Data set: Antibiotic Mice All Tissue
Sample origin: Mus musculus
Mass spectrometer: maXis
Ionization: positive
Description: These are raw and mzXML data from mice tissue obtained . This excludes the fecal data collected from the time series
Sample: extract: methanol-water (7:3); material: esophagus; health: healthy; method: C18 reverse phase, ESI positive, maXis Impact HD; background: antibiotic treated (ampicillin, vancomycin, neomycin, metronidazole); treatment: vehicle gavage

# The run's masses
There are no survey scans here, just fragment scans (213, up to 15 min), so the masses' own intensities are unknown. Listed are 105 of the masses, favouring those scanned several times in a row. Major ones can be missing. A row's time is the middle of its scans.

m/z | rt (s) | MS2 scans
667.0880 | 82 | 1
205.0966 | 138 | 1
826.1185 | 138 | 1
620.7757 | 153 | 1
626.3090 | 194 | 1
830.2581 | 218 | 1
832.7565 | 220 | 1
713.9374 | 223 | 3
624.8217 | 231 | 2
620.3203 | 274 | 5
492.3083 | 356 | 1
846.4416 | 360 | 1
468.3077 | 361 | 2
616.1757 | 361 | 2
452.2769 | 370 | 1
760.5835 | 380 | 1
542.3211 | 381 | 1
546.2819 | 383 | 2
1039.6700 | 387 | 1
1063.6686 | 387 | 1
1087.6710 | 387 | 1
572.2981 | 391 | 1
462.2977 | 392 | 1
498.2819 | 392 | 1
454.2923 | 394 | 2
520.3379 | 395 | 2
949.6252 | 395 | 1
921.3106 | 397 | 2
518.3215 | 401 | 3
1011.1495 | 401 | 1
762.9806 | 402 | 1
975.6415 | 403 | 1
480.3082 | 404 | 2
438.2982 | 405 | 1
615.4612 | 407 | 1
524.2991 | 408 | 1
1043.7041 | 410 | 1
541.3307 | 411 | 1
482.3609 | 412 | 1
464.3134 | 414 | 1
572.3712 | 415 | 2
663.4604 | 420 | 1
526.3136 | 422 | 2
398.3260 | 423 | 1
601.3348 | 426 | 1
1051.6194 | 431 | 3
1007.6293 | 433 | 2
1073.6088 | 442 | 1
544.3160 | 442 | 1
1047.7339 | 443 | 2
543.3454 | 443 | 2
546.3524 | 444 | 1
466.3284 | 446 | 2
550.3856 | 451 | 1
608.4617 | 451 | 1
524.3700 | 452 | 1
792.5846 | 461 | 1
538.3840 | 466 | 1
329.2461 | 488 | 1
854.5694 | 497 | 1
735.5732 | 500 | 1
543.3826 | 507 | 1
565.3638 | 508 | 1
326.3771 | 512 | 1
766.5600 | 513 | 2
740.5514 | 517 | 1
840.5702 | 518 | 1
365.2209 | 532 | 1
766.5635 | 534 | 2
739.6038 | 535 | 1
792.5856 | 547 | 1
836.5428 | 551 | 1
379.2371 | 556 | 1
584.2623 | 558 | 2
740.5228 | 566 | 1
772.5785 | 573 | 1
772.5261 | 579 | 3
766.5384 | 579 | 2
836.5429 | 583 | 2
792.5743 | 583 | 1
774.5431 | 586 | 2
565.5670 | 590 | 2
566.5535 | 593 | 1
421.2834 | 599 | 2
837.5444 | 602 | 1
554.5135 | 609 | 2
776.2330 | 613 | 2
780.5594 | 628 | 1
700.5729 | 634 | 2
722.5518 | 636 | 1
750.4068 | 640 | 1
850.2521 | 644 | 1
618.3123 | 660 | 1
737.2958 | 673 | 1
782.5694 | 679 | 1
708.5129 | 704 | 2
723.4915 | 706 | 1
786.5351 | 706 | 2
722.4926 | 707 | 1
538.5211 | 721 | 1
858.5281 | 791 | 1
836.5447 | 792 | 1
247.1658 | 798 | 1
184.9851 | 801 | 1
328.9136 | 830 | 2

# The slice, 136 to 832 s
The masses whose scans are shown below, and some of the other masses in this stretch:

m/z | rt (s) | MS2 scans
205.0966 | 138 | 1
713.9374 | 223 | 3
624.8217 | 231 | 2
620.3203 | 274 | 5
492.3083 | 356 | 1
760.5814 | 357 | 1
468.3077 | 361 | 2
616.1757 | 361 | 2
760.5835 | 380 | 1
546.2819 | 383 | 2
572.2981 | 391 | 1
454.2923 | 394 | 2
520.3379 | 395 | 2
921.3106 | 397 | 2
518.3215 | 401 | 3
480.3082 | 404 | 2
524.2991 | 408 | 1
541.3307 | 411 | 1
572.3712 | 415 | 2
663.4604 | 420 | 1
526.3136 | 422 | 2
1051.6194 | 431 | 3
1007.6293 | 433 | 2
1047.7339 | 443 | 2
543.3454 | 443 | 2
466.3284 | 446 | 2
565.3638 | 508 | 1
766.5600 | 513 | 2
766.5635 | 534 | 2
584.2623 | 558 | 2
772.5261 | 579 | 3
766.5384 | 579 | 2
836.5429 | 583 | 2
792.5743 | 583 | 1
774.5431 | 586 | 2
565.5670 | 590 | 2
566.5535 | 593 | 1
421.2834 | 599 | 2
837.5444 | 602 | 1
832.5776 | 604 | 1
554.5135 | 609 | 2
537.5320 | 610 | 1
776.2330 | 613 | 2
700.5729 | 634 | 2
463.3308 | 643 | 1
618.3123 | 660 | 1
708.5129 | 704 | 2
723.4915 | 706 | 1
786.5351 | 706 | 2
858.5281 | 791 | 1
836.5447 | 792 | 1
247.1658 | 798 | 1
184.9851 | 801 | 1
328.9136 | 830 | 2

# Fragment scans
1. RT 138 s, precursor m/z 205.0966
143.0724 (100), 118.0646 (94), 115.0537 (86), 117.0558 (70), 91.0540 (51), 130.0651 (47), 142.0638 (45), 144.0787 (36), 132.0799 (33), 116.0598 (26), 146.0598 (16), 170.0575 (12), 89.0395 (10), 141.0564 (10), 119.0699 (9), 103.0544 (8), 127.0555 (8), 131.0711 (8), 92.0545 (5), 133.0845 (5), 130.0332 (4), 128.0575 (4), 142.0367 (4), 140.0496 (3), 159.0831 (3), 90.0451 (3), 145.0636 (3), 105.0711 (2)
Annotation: [M+H]+, C11H12N2O2, NC(Cc1c[nH]c2ccccc12)C(=O)O, Tryptophan [level 2].
Peak assignments: 146.0598 = C9H8NO+ loss of C2H5NO; 145.0636 = C10H9O+ loss of CH4N2O; 143.0724 = C10H9N+•; 140.0496 = C10H6N+; 132.0799 = C9H10N+ (*Cc1c[nH]c2ccccc12); 130.0651 = C9H8N+ indolylmethyl (quinolinium); 118.0646 = C8H8N+ (*c1c[nH]c2ccccc12); 115.0537 = C9H7+ loss of C2H6N2O2; 103.0544 = C8H7+; 91.0540 = C7H7+

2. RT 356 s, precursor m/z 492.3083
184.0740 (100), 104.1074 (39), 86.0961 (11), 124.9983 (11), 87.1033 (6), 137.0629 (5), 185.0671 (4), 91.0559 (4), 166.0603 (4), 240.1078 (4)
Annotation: LPC 16:2, C24H46NO7P, [M+H]+; lysophosphatidylcholine by its class-specific fragments.
Peak assignments: 104.1074 = C5H14NO+; 86.0961 = C5H12N+

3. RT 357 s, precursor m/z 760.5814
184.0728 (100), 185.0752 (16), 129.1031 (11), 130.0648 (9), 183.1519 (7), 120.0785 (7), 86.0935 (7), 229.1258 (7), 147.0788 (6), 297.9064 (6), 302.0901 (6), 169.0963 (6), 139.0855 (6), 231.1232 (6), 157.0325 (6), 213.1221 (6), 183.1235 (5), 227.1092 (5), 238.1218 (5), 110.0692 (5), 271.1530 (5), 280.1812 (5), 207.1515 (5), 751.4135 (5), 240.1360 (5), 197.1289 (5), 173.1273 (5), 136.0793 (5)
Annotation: phosphatidylcholine; PC 34:1; C42H82NO8P; [M+H]+. Sum composition; the individual chains are not resolved.
Peak assignments: 271.1530 = C14H23O5+; 240.1360 = C9H23NO4P+; 238.1218 = C16H16NO+; 231.1232 = C11H19O5+; 197.1289 = C8H22O3P+; 130.0648 = C9H8N+

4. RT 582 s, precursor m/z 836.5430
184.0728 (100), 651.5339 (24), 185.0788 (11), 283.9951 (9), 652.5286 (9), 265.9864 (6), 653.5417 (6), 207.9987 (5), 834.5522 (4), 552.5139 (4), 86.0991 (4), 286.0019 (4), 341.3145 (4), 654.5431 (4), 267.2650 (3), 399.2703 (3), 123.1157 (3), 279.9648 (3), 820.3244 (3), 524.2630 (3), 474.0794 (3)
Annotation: Likely formula C46H78NO10P ([M+H]+, ion C46H79NO10P+). Estimated probability 0.83. Likely class: Glycerophospholipids.
Peak assignments: 552.5139 = C38H66NO+; 283.9951 = C10H7NO7P+

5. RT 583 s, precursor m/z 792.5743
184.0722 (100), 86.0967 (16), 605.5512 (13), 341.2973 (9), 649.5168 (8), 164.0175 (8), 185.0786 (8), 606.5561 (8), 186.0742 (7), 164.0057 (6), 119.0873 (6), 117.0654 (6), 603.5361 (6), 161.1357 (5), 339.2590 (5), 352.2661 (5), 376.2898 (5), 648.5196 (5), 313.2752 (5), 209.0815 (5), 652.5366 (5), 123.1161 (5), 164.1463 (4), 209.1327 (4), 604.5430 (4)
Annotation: Likely the lipid PC 34:1;O2 (C42H82NO10P, [M+H]+). Estimated probability 0.89.
Peak assignments: 649.5168 = C36H74O7P+; 648.5196 = C39H70NO6+; 606.5561 = C35H77NO4P+; 605.5512 = C39H73O4+; 604.5430 = C35H75NO4P+; 603.5361 = C39H71O4+; 209.1327 = C16H17+; 209.0815 = C11H13O4+; 123.1161 = C9H15+; 86.0967 = C5H12N+

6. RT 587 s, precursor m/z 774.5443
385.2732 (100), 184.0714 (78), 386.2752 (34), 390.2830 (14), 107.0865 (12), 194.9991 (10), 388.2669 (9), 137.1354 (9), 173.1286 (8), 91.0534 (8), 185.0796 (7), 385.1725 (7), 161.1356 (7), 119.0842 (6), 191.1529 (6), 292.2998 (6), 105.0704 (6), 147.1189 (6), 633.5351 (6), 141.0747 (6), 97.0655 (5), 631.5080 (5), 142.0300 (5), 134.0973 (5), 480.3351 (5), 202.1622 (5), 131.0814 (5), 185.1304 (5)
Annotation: The ion is C45H77NO7P+.

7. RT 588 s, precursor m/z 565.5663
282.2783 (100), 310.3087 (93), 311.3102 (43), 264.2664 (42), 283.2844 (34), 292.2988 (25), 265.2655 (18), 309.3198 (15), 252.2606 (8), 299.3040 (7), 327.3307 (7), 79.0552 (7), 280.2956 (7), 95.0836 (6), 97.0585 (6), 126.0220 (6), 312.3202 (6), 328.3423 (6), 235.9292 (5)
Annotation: [M+H]+ of C36H72N2O2; a weak lead is N-[2-(hexadecanoylamino)ethyl]octadecanamide, CCCCCCCCCCCCCCCCCC(=O)NCCNC(=O)CCCCCCCCCCCCCCC or something close to it. This scan alone may not settle the call. Estimated probability 0.60.
Peak assignments: 310.3087 = C20H40NO+; 299.3040 = C18H39N2O+; 292.2988 = C20H38N+; 282.2783 = C18H36NO+

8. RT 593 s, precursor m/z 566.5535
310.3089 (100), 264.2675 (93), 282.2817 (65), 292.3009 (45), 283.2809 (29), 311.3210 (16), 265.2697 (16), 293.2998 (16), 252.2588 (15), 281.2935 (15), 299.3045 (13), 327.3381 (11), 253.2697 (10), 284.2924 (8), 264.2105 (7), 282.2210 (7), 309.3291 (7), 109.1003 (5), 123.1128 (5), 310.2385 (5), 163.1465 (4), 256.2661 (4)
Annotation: A weak lead: Cer 36:1;O2, C36H71NO3, [M+H]+. This scan alone may not settle the call. Estimated probability 0.69.
Peak assignments: 310.3089 = C20H40NO+; 292.3009 = C20H38N+; 264.2675 = C18H34N+; 109.1003 = C8H13+

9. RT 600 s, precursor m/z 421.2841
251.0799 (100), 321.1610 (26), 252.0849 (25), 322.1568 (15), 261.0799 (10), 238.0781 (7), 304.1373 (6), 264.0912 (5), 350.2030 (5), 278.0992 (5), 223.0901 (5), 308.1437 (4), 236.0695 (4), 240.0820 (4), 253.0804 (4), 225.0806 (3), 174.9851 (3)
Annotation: Likely formula C27H36N2O2 ([M+H]+, ion C27H37N2O2+). This scan alone may not settle the call. Estimated probability 0.72.
Candidates for C27H36N2O2 [M+H]+, with the chance of each: 0.09 1-(2-ethylhexylamino)-4-(pentylamino)anthracene-9,10-dione, CCCCCNc1ccc(NCC(CC)CCCC)c2c1C(=O)c1ccccc1C2=O; 0.07 CCCCCCCCNc1ccc(NCCCCC)c2c1C(=O)c1ccccc1C2=O (in silico); 0.84 not listed
Peak assignments: 321.1610 = C20H21N2O2+; 251.0799 = C15H11N2O2+; 236.0695 = C15H10NO2+

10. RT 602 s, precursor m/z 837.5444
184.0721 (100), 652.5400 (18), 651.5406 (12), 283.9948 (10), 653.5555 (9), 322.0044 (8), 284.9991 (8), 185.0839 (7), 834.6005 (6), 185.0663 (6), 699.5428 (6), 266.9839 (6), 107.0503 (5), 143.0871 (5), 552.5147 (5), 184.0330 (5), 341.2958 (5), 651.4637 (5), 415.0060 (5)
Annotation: Likely the lipid PS 40:6 (C46H78NO10P, [M+H]+). What was isolated is the M+1 isotope of that ion. Estimated probability 0.71.

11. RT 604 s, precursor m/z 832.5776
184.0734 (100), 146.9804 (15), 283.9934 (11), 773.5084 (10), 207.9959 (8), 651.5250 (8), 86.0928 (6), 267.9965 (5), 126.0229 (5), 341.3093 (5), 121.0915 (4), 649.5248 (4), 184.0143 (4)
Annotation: A weak lead: PC 40:7, C48H82NO8P, [M+H]+. Estimated probability 0.56.
Peak assignments: 773.5084 = C45H74O8P+ loss of C3H9N; 283.9934 = C10H7NO7P+; 184.0143 = C7H7NO3P+

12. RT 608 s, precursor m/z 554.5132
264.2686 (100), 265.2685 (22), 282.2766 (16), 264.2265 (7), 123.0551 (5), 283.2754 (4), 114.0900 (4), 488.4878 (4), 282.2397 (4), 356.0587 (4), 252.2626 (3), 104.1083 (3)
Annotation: Likely formula C34H67NO4 ([M+H]+, ion C34H68NO4+). This scan alone may not settle the call. Estimated probability 0.91.
Peak assignments: 264.2686 = C18H34N+

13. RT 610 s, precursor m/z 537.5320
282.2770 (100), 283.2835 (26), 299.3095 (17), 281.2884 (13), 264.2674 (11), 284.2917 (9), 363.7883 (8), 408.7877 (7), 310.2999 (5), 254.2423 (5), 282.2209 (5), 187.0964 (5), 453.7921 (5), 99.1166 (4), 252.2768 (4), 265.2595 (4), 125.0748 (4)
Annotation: Likely formula C34H68N2O2 ([M+H]+, ion C34H69N2O2+). This scan alone may not settle the call. Estimated probability 0.91.
Candidates for C34H68N2O2 [M+H]+, with the chance of each: 0.45 N-[2-(hexadecanoylamino)ethyl]hexadecanamide, CCCCCCCCCCCCCCCC(=O)NCCNC(=O)CCCCCCCCCCCCCCC; 0.55 not listed
Peak assignments: 282.2770 = C18H36NO+; 264.2674 = C18H34N+; 99.1166 = C7H15+

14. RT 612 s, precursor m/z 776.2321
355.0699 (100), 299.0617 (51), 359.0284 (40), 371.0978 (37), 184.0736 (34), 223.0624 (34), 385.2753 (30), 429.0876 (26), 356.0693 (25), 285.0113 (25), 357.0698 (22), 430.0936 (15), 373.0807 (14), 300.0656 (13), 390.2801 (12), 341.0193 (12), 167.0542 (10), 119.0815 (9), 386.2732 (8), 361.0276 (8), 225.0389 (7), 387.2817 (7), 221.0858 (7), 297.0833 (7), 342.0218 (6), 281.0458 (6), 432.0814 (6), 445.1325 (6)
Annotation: Likely siloxane background ion. Estimated probability 0.95.

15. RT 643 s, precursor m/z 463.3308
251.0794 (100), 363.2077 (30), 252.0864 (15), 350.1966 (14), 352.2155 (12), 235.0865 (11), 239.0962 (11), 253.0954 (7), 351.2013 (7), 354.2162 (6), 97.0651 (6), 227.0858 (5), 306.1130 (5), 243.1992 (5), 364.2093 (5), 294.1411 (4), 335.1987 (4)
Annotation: The ion is C30H43N2O2+. This scan alone may not settle the call.

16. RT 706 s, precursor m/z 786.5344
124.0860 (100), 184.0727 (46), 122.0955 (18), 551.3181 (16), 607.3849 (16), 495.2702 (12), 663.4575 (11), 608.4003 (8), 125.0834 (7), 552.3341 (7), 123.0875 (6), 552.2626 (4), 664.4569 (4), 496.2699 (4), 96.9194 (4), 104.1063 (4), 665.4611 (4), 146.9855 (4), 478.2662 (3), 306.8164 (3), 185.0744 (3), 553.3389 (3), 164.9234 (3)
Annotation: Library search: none. No formula scored well. Small ions: 124.0860 C6H10N3+, 122.0955 C8H12N+.

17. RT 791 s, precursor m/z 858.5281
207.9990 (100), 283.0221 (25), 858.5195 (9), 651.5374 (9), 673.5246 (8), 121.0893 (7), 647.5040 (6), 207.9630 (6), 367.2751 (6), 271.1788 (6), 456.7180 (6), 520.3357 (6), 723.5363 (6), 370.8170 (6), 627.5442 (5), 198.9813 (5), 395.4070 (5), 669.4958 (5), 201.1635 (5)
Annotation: Likely formula C46H78NO10P ([M+Na]+, ion C46H78NNaO10P+). Estimated probability 0.87. Likely class: Glycerophospholipids. This scan alone may not settle the call.
Peak assignments: 858.5195 = C46H78NNaO10P+ (precursor); 647.5040 = C43H67O4+; 207.9630 = C4H3NO7P+; 201.1635 = C15H21+

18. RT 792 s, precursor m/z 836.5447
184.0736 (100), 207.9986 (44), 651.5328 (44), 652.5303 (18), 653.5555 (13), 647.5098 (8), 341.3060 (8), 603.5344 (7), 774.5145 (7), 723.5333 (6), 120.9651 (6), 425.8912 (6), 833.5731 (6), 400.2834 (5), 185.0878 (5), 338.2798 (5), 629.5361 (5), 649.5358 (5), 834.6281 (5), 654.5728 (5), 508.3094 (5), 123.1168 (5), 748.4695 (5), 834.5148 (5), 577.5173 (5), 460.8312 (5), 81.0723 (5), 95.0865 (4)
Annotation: Appears at about the same time as scan 17, and the two masses fit one molecule, C46H78NO10P, as [M+Na]+ there and [M+H]+ here. Lipid: PS 40:6 (C46H78NO10P, [M+H]+).
Peak assignments: 748.4695 = C45H67NO6P+; 652.5303 = C42H70NO4+; 649.5358 = C40H73O6+; 603.5344 = C39H71O4+; 577.5173 = C37H69O4+; 341.3060 = C21H41O3+; 338.2798 = C17H41NO3P+; 123.1168 = C9H15+

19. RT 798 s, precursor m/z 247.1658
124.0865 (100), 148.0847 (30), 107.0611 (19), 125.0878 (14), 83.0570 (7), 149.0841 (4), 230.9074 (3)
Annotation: Ion formula probably C12H19N6+. This scan alone may not settle the call. Estimated probability 0.85.
Peak assignments: 124.0865 = C6H10N3+; 107.0611 = C6H7N2+

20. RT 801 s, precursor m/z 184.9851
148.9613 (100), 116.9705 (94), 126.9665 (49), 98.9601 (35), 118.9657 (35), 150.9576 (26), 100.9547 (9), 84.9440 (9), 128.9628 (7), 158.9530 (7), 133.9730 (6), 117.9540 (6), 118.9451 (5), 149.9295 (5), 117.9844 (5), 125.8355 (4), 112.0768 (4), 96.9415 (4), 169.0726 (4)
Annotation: Likely inorganic or metal-containing ion. Estimated probability 0.80.

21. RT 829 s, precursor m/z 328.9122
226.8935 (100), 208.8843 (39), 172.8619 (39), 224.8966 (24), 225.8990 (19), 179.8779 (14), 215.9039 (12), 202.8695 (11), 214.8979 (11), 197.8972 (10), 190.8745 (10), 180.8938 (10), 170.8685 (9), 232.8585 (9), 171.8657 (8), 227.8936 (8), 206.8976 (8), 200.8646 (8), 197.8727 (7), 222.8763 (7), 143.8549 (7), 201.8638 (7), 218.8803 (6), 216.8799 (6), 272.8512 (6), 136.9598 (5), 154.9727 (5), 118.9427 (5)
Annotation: Likely inorganic or metal-containing ion. Estimated probability 0.80.

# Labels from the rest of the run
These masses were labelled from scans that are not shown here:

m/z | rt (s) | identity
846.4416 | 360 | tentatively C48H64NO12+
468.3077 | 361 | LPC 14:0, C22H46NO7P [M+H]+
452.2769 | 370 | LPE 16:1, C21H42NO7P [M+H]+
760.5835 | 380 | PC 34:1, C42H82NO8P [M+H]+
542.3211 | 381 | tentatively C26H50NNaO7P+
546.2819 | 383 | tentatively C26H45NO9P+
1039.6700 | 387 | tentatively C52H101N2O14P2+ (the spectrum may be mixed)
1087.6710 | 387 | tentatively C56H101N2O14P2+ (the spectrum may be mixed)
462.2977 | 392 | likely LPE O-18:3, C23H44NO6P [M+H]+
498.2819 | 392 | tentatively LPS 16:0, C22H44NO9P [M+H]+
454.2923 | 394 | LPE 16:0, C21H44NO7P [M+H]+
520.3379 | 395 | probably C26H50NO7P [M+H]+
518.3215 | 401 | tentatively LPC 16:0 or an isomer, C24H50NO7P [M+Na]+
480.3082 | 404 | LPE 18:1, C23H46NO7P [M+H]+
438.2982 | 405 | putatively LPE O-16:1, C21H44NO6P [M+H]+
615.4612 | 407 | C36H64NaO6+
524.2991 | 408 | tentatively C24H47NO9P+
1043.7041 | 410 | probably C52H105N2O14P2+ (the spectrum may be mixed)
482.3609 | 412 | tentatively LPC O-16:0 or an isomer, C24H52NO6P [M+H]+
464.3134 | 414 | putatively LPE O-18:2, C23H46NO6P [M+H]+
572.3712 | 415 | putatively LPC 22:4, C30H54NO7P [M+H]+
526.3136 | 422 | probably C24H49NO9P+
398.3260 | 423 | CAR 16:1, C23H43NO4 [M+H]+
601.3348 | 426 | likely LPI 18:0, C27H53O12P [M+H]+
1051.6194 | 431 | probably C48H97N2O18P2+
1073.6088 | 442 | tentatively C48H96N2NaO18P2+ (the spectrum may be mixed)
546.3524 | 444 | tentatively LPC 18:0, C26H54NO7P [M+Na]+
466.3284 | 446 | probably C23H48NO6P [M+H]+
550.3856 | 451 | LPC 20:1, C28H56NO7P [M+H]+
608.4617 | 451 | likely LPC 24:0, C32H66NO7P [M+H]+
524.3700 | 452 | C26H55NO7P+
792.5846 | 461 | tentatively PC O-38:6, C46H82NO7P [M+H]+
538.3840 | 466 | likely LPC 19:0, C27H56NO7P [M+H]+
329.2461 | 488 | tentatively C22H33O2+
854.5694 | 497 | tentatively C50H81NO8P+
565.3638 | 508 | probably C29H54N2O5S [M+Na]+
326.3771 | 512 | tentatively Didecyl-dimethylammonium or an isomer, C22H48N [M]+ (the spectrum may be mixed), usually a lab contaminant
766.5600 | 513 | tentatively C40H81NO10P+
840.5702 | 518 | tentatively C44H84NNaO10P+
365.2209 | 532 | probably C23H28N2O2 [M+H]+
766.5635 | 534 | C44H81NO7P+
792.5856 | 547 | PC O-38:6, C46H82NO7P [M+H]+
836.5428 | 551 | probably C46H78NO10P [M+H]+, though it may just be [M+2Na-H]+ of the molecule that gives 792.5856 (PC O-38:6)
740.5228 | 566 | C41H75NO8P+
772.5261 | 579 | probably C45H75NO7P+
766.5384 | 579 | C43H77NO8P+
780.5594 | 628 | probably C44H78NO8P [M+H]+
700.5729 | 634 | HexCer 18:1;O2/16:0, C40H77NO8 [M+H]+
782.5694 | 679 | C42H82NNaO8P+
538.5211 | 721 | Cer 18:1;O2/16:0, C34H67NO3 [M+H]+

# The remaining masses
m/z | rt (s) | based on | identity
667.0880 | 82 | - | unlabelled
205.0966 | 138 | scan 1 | putatively Tryptophan, C11H12N2O2 [M+H]+
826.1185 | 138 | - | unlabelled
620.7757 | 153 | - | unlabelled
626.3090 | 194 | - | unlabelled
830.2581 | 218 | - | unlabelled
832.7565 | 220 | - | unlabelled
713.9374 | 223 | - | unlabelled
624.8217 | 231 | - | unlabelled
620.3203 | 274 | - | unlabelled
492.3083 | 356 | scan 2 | LPC 16:2, C24H46NO7P [M+H]+
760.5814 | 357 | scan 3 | PC 34:1, C42H82NO8P [M+H]+
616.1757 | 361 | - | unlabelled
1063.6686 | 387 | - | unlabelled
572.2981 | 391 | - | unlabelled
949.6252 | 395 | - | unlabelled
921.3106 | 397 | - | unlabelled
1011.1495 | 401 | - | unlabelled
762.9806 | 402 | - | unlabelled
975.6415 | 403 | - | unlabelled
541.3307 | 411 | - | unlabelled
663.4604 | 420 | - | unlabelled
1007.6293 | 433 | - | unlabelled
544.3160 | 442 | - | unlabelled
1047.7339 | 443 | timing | probably [2M+H]+ of the molecule that gives 546.3524 (tentatively LPC 18:0)
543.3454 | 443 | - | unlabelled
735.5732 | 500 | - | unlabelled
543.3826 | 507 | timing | probably [M+H]+ of the molecule that gives 565.3638 (C29H54N2O5S)
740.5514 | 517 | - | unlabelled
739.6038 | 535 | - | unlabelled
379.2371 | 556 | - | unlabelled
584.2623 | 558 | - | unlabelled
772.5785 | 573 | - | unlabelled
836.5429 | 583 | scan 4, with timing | probably C46H78NO10P [M+H]+, though it may just be [M+2Na-H]+ of the molecule that gives 792.5743 (likely PC 34:1;O2)
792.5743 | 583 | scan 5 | likely PC 34:1;O2, C42H82NO10P [M+H]+
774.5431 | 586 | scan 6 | probably C45H77NO7P+
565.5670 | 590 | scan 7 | tentatively N-[2-(hexadecanoylamino)ethyl]octadecanamide or an isomer, C36H72N2O2 [M+H]+, usually a lab contaminant
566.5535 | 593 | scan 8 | tentatively Cer 36:1;O2, C36H71NO3 [M+H]+
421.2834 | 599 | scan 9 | probably C27H36N2O2 [M+H]+
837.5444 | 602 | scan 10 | perhaps an isotope peak of C46H79NO10P+
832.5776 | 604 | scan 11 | tentatively PC 40:7, C48H82NO8P [M+H]+
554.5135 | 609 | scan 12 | probably C34H67NO4 [M+H]+
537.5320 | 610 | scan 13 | probably C34H68N2O2 [M+H]+
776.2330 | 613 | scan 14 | probably a siloxane background ion
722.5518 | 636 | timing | probably [M+Na]+ of the molecule that gives 700.5729 (HexCer 18:1;O2/16:0)
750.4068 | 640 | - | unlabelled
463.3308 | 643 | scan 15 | probably C30H43N2O2+
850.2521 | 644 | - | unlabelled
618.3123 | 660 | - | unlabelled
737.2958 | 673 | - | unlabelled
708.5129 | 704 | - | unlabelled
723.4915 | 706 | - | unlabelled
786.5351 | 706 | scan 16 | unlabelled
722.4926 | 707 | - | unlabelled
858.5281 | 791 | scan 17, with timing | probably [M+Na]+ of the molecule that gives 836.5447 (PS 40:6)
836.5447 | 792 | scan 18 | PS 40:6, C46H78NO10P [M+H]+
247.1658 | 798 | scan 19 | tentatively C12H19N6+
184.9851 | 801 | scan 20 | probably an inorganic or metal-containing ion
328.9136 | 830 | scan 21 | probably an inorganic or metal-containing ion

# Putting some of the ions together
- At 444 s, 2 masses probably come from one molecule, tentatively LPC 18:0 (C26H54NO7P): 546.3524 [M+Na]+ and 1047.7339 [2M+H]+.
- At 508 s, 2 masses probably come from one molecule, C29H54N2O5S: 565.3638 [M+Na]+ and 543.3826 [M+H]+.
- At 634 s, 2 masses probably come from one molecule, HexCer 18:1;O2/16:0 (C40H77NO8): 700.5729 [M+H]+ and 722.5518 [M+Na]+.
- At 792 s, 2 masses probably come from one molecule, PS 40:6 (C46H78NO10P): 836.5447 [M+H]+ and 858.5281 [M+Na]+.